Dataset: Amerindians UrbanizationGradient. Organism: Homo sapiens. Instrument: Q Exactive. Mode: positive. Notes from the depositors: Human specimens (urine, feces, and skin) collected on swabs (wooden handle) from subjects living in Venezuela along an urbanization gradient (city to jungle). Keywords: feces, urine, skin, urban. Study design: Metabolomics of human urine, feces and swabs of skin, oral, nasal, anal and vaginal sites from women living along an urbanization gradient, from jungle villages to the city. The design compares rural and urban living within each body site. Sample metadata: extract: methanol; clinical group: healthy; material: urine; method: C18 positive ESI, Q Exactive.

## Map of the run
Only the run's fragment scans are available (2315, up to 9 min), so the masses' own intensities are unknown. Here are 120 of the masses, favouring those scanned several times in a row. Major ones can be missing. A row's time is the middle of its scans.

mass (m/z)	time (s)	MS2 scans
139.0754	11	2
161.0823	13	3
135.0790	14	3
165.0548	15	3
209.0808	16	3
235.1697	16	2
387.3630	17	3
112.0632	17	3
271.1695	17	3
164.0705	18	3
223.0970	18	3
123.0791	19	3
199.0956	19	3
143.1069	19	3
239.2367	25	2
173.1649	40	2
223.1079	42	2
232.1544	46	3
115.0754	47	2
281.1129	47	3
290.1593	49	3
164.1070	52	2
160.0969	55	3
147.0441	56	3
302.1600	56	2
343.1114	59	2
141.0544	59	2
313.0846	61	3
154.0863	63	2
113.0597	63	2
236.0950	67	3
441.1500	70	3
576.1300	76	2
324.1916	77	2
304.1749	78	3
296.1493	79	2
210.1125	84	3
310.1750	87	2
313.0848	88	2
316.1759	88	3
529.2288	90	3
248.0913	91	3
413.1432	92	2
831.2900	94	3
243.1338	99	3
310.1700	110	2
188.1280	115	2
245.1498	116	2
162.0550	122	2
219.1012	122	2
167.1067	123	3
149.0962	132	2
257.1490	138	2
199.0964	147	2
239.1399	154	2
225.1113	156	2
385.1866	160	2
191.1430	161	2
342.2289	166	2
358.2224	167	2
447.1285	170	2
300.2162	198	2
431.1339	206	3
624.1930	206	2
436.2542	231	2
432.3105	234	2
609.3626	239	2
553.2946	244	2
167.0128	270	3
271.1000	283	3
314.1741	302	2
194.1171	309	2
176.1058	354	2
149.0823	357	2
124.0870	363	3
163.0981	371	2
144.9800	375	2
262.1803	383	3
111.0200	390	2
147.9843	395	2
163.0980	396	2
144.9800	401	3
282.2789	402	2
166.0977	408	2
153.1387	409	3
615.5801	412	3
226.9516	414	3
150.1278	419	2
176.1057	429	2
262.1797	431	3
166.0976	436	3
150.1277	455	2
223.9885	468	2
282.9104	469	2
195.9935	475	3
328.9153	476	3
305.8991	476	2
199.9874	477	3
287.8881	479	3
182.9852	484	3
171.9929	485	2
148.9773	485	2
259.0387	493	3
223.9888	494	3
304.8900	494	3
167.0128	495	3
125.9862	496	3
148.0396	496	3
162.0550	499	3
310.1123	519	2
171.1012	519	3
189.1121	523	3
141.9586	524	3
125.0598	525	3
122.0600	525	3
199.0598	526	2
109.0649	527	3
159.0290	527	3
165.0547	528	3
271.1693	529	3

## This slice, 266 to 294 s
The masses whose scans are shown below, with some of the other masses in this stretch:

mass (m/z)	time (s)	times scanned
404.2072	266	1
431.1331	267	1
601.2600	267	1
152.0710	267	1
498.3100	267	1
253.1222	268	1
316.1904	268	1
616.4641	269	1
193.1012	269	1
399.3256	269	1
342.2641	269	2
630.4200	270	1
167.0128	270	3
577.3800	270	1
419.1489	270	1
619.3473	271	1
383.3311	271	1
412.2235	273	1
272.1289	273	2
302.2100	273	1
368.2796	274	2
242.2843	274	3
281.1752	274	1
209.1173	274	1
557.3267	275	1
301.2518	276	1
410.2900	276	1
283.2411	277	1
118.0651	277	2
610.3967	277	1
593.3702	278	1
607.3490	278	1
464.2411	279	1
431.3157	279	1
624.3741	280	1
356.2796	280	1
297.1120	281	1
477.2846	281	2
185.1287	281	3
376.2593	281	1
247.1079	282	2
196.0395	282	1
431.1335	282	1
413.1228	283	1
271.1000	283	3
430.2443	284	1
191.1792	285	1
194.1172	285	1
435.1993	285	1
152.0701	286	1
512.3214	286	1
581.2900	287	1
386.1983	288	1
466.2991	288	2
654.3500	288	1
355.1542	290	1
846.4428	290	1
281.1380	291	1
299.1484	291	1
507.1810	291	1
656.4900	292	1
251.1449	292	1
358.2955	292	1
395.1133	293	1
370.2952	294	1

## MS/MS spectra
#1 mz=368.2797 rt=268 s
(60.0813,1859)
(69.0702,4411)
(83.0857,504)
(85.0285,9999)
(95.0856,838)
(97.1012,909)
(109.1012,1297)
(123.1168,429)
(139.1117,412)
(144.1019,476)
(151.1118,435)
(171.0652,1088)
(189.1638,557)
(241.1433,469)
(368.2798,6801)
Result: [M+H]+ of CAR 14:2, C21H37NO4 (rule-based lipid annotation). Double-bond position and branching are not determined.

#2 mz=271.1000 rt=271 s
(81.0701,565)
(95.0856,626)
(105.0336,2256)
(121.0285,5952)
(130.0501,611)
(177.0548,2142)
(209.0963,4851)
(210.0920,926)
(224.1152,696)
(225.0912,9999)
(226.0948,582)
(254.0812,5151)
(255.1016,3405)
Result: Small ions: 130.0501 C5H8NO3+, 95.0856 C7H11+, 81.0701 C6H9+.

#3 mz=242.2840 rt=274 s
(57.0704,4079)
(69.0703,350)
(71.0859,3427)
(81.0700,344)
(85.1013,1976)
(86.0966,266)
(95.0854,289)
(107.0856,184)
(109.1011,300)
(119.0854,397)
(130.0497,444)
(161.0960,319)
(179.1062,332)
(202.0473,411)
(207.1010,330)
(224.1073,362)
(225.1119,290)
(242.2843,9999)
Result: Assigned ions: 71.0859 C5H11+, 57.0704 C4H9+. The ion is C16H36N+. Class: Organonitrogen compounds.

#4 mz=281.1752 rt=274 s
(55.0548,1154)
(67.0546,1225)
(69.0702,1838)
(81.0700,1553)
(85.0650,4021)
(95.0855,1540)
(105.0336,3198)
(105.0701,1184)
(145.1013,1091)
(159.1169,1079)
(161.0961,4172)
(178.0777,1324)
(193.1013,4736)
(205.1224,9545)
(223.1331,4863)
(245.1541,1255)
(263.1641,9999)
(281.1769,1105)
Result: Assigned product ions: 263.1641 C16H23O3+, 223.1331 C13H19O3+, 205.1224 C13H17O2+. Ion C16H25O4+, likely [M+H]+ of C16H24O4; structure open.
Possible structures for C16H24O4 [M+H]+ (probability): 0.17 CC1CCCC=CC2CC(O)CC2C(O)C=CC(=O)O1; 0.04 CC1CCC2C(C1)C1=C(OC(C)(C)OC1=O)OC2(C)C; 0.79 something else

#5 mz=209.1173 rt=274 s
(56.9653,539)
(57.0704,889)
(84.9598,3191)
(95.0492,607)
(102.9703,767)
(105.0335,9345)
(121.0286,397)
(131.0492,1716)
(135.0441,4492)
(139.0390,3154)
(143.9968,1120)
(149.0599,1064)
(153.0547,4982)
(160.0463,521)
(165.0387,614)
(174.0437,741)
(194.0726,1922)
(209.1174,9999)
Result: Assigned ions: 153.0547 C8H9O3+, 139.0390 C7H7O3+, 135.0441 C8H7O2+, 105.0335 C7H5O+. The ion is C12H17O3+.

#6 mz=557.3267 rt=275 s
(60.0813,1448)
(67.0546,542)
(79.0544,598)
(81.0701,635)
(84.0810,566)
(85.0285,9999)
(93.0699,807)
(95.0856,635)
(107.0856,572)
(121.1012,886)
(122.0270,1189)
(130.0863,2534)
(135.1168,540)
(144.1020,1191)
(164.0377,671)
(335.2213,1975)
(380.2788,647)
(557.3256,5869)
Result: Small ions: 144.1020 C7H14NO2+, 130.0863 C6H12NO2+, 121.1012 C9H13+, 85.0285 C4H5O2+, 60.0813 C3H10N+. Often a marker: 85.0285 (the acylcarnitine marker); isomers are possible.

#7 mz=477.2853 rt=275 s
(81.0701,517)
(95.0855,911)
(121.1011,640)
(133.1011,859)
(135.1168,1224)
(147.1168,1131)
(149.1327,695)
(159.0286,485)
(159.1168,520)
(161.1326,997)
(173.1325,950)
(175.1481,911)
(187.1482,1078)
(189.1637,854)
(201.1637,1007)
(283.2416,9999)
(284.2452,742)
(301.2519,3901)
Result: Best ion formula, uncertain: C27H41O7+. Class: Steroids and steroid derivatives.

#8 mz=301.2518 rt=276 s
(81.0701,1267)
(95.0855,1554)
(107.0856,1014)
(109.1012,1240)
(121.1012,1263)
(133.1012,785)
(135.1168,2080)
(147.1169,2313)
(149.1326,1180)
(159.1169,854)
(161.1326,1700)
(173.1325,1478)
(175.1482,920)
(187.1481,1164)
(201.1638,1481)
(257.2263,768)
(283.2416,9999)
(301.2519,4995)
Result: Assigned product ions: 283.2416 C21H31+, 161.1326 C12H17+, 147.1169 C11H15+, 135.1168 C10H15+. The ion is C21H33O+. Class: Steroids and steroid derivatives.

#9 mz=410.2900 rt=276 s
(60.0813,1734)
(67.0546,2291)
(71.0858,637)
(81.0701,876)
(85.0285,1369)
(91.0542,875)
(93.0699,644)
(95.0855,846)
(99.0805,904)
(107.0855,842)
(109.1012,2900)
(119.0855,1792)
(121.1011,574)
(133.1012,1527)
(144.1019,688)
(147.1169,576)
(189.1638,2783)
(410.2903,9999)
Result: Peaks explained: 189.1638 C14H21+, 109.1012 C8H13+, 67.0546 C5H7+. Lipid: CAR 16:3;O (C23H39NO5, [M+H]+).

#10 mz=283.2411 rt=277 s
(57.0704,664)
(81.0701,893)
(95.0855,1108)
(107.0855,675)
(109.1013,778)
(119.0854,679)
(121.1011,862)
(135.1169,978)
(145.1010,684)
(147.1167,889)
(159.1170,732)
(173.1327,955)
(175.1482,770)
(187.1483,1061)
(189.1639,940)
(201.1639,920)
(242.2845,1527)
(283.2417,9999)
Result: Fragment formulas: 201.1639 C15H21+, 189.1639 C14H21+, 187.1483 C14H19+, 173.1327 C13H17+, 135.1169 C10H15+, 95.0855 C7H11+. The ion is C21H31+.
Possible structures for C21H34O2 [M+H-2H2O]+ (probability): 0.13 C=CC1CCC2C3C(O)CC4CC(O)CCC4(C)C3CCC12C; 0.09 C=CC1CCC2C3CCC4CC(O)CCC4(C)C3CC(O)C12C; 0.78 something else

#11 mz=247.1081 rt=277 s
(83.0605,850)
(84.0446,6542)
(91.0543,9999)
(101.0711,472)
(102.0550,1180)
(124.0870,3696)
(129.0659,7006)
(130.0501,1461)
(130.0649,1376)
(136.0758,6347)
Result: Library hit: Antineoplaston A10; C13H14N2O3; [M+H]+; C1CC(=O)NC(=O)C1NC(=O)Cc1ccccc1. (Organic acids and derivatives / Carboxylic acids and derivatives)

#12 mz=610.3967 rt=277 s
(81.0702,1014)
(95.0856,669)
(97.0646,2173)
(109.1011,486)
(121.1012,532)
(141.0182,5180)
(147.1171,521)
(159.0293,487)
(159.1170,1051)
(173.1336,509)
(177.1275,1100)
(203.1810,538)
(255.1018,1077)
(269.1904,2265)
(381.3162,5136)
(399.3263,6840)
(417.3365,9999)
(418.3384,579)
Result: Assigned ions: 417.3365 C27H45O3+, 399.3263 C27H43O2+, 381.3162 C27H41O+, 269.1904 C19H25O+, 141.0182 C6H5O4+, 97.0646 C6H9O+. Ion C33H56NO9+, likely [M+NH4]+ of C33H52O9; structure open. Class: Steroids and steroid derivatives.

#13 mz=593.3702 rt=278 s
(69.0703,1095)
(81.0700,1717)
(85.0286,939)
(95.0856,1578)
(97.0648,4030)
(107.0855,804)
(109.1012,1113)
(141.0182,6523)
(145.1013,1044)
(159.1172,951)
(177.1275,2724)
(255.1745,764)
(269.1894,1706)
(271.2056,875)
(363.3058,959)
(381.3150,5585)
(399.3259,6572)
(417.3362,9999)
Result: Comes out with scan 12, and together they fit one molecule, C33H52O9, as [M+NH4]+ there and [M+H]+ here. So this ion is probably C33H53O9+.

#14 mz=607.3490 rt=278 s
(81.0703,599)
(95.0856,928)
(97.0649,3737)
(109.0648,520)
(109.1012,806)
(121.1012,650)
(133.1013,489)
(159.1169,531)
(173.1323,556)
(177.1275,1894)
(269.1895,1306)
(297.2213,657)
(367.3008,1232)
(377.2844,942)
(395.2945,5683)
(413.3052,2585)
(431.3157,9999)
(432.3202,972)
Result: Fragment formulas: 431.3157 C27H43O4+, 395.2945 C27H39O2+. Ion C33H51O10+, likely [M+H]+ of C33H50O10; structure open. Class: Steroids and steroid derivatives.

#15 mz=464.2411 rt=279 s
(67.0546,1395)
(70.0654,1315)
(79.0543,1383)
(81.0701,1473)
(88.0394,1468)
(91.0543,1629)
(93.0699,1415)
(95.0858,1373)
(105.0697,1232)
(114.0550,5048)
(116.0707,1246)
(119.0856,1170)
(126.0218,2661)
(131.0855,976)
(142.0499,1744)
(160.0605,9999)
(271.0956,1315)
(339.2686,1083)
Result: Candidate ion formulas, none certain: C21H39NO8P+, score 0.55. If C21H39NO8P+: fragments: 160.0605 C6H10NO4+, 142.0499 C6H8NO3+, 114.0550 C5H8NO2+, 91.0543 C7H7+, 88.0394 C3H6NO2+, 81.0701 C6H9+.

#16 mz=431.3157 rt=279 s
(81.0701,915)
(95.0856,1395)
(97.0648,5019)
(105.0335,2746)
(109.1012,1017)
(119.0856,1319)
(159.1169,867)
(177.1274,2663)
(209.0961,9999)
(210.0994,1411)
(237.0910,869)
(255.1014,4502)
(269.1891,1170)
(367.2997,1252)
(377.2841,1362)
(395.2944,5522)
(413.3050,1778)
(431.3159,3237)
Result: Assigned ions: 395.2944 C27H39O2+, 209.0961 C15H13O+, 105.0335 C7H5O+, 97.0648 C6H9O+. The ion is C27H43O4+.

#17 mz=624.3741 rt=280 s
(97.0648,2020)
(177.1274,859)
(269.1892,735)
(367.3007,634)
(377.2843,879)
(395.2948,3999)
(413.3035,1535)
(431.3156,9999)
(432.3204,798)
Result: Elutes with scan 14, and the two masses fit one molecule, C33H50O10, as [M+H]+ there and [M+NH4]+ here. That would make the ion C33H54NO10+.

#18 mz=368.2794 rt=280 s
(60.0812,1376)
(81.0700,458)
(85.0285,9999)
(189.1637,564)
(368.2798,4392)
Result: Assigned product ions: 189.1637 C14H21+, 85.0285 C4H5O2+, 60.0812 C3H10N+. Lipid: CAR 14:2 (C21H37NO4, [M+H]+). The chain is known only by its carbons and double bonds.

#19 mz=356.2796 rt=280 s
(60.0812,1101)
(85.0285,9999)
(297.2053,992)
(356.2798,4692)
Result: Assigned ions: 297.2053 C17H29O4+, 85.0285 C4H5O2+, 60.0812 C3H10N+. [M+H]+ of CAR 13:1, C20H37NO4 (rule-based lipid annotation). Double-bond position and branching are not determined.

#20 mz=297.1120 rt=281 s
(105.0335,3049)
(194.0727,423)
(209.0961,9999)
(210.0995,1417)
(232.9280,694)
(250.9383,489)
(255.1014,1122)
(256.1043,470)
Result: Assigned ions: 209.0961 C15H13O+, 105.0335 C7H5O+. Ion C18H17O4+, likely [M+H]+ of C18H16O4; structure open.
Possible structures for C18H16O4 [M+H]+ (probability): 0.17 CC(=O)OC(=O)C(C)c1cccc(C(=O)c2ccccc2)c1 (in silico); 0.03 4-(3-benzoylphenyl)-3-oxopentanoic acid, CC(C(=O)CC(=O)O)c1cccc(C(=O)c2ccccc2)c1; 0.80 something else

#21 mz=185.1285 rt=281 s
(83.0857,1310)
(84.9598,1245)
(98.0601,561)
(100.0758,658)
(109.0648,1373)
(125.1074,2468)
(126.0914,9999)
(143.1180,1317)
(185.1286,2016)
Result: Assigned product ions: 143.1180 C7H15N2O+, 126.0914 C7H12NO+, 125.1074 C7H13N2+, 109.0648 C7H9O+. Best ion formula, uncertain: C9H17N2O2+.

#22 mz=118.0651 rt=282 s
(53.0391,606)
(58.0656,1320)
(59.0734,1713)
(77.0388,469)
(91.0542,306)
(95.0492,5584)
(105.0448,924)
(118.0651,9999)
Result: Assigned ions: 91.0542 C7H7+, 77.0388 C6H5+, 53.0391 C4H5+. Best ion formula, uncertain: C8H8N+.

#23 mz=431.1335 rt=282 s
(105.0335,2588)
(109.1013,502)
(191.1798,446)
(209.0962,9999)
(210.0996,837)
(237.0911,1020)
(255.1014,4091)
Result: Fragments: 255.1014 C16H15O3+, 237.0911 C16H13O2+, 209.0962 C15H13O+, 105.0335 C7H5O+. Tentatively Ketoprofen glucuronide, CC(C(=O)OC1OC(C(=O)O)C(O)C(O)C1O)c1cccc(C(=O)c2ccccc2)c1 or a related isomer (C22H22O9, [M+H]+). Class: Benzene and substituted derivatives.
Possible structures for C22H22O9 [M+H]+ (probability): 0.36 Ketoprofen glucuronide, CC(C(=O)OC1OC(C(=O)O)C(O)C(O)C1O)c1cccc(C(=O)c2ccccc2)c1; 0.07 CC(C(=O)OC1C(O)OC(C(=O)O)C(O)C1O)c1cccc(C(=O)c2ccccc2)c1; 0.03 CC(C(=O)OC1C(C(=O)O)OC(O)C(O)C1O)c1cccc(C(=O)c2ccccc2)c1; 0.03 CC(C(=O)OC1C(O)C(O)OC(C(=O)O)C1O)c1cccc(C(=O)c2ccccc2)c1; 0.51 something else

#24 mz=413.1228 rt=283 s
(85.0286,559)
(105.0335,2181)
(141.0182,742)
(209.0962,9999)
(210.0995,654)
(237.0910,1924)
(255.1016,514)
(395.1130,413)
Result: Assigned ions: 237.0910 C16H13O2+, 209.0962 C15H13O+, 141.0182 C6H5O4+, 105.0335 C7H5O+. Tentatively Ketoprofen glucuronide, CC(C(=O)OC1OC(C(=O)O)C(O)C(O)C1O)c1cccc(C(=O)c2ccccc2)c1 or a related isomer (C22H22O9, [M+H-H2O]+). Class: Benzene and substituted derivatives.

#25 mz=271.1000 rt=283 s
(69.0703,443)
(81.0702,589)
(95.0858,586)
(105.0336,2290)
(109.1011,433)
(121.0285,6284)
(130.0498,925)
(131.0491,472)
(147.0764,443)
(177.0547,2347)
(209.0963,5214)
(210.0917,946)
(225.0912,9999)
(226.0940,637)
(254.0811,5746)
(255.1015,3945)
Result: Small ions: 130.0498 C5H8NO3+, 95.0858 C7H11+, 81.0702 C6H9+.

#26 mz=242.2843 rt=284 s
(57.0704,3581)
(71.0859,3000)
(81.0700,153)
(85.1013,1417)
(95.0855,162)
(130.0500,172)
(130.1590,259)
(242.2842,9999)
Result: The ion is C16H36N+. Class: Organonitrogen compounds.

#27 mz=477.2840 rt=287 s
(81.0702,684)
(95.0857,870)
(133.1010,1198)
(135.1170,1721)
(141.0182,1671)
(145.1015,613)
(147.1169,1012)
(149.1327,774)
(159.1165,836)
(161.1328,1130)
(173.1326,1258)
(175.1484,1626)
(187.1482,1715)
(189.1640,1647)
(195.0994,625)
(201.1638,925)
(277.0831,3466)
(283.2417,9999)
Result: Assigned ions: 283.2417 C21H31+, 189.1640 C14H21+, 187.1482 C14H19+, 175.1484 C13H19+, 141.0182 C6H5O4+, 135.1170 C10H15+. Best ion formula, uncertain: C27H41O7+.

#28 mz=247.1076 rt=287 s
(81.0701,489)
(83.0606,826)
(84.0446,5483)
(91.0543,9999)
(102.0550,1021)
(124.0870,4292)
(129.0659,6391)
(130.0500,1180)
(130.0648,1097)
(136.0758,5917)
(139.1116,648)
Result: Assigned product ions: 129.0659 C5H9N2O2+, 91.0543 C7H7+. [M+H]+ of C13H14N2O3. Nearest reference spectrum Antineoplaston A10, O=C1CCC(NC(=O)Cc2ccccc2)C(=O)N1; the fit is partial, so an isomer is as likely.

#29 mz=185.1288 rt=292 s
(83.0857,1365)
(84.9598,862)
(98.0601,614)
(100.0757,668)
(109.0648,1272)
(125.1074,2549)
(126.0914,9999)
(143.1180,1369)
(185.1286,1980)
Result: Peaks explained: 143.1180 C7H15N2O+, 126.0914 C7H12NO+, 125.1074 C7H13N2+, 109.0648 C7H9O+, 100.0757 C5H10NO+, 83.0857 C6H11+. Ion C9H17N2O2+, likely [M+H]+ of C9H16N2O2; structure open.
Possible structures for C9H16N2O2 [M+H]+ (probability): 0.35 N-[3-(2-oxopyrrolidin-1-yl)propyl]acetamide, CC(=O)NCCCN1CCCC1=O; 0.65 something else

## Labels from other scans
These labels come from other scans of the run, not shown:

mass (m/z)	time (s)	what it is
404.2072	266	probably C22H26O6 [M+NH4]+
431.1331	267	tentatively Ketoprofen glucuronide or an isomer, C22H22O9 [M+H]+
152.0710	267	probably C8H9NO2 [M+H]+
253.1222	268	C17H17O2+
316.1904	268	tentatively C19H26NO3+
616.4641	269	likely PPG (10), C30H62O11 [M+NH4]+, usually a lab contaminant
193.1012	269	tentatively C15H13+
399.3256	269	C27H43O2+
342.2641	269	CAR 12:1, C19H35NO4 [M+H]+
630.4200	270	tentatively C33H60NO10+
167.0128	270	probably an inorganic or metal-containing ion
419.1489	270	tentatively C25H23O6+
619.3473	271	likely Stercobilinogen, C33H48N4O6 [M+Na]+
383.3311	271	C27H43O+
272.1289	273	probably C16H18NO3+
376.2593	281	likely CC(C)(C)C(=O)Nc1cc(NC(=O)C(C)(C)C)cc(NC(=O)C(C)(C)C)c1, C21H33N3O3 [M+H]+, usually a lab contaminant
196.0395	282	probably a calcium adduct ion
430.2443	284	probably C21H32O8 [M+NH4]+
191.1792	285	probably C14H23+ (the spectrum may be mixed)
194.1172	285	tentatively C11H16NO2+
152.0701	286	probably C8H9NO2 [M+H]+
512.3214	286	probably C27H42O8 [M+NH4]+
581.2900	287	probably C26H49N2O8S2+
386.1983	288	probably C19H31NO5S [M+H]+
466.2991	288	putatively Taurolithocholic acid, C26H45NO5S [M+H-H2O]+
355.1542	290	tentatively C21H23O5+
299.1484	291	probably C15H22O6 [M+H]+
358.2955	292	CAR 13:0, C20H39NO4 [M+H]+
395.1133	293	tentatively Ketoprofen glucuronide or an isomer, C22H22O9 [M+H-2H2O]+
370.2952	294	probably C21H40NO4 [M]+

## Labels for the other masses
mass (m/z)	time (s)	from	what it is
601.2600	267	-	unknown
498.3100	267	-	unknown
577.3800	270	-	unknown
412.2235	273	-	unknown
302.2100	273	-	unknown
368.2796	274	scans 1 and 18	CAR 14:2, C21H37NO4 [M+H]+
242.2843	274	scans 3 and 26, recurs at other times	C16H36N+ (perhaps background, or a peak's tail)
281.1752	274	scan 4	probably C16H24O4 [M+H]+
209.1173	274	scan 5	C12H17O3+
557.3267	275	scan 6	unknown
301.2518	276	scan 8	C21H33O+
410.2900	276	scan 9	CAR 16:3;O, C23H39NO5 [M+H]+
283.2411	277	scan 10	C21H31+
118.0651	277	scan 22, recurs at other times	tentatively C8H8N+ (perhaps background, or a peak's tail)
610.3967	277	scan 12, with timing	probably [M+NH4]+ of the molecule that gives 593.3702 (C33H52O9)
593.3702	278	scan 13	probably C33H52O9 [M+H]+
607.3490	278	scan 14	probably C33H50O10 [M+H]+
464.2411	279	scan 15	unknown
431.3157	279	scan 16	C27H43O4+
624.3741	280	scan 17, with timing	probably [M+NH4]+ of the molecule that gives 607.3490 (C33H50O10)
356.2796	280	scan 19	CAR 13:1, C20H37NO4 [M+H]+
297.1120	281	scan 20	probably C18H16O4 [M+H]+
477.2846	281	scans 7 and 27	tentatively C27H41O7+
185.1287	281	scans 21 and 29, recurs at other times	probably C9H16N2O2 [M+H]+ (perhaps background, or a peak's tail)
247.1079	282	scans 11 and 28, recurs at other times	putatively Antineoplaston A10, C13H14N2O3 [M+H]+ (perhaps background, or a peak's tail)
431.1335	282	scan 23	tentatively Ketoprofen glucuronide or an isomer, C22H22O9 [M+H]+
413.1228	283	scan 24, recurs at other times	tentatively Ketoprofen glucuronide or an isomer, C22H22O9 [M+H-H2O]+ (perhaps background, or a peak's tail)
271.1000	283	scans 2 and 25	unknown
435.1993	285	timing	probably [M+Na]+ of the molecule that gives 430.2443 (C21H32O8)
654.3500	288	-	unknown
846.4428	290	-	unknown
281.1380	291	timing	probably [M+H-H2O]+ of the molecule that gives 299.1484 (C15H22O6)
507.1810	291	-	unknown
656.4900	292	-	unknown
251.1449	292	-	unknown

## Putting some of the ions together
- At 278 s, 2 masses probably come from one molecule, C33H52O9: 593.3702 [M+H]+ and 610.3967 [M+NH4]+.
- At 278 s, 2 masses probably come from one molecule, C33H50O10: 607.3490 [M+H]+ and 624.3741 [M+NH4]+.
- At 284 s, 2 masses probably come from one molecule, C21H32O8: 430.2443 [M+NH4]+ and 435.1993 [M+Na]+.
- At 291 s, 2 masses probably come from one molecule, C15H22O6: 299.1484 [M+H]+ and 281.1380 [M+H-H2O]+.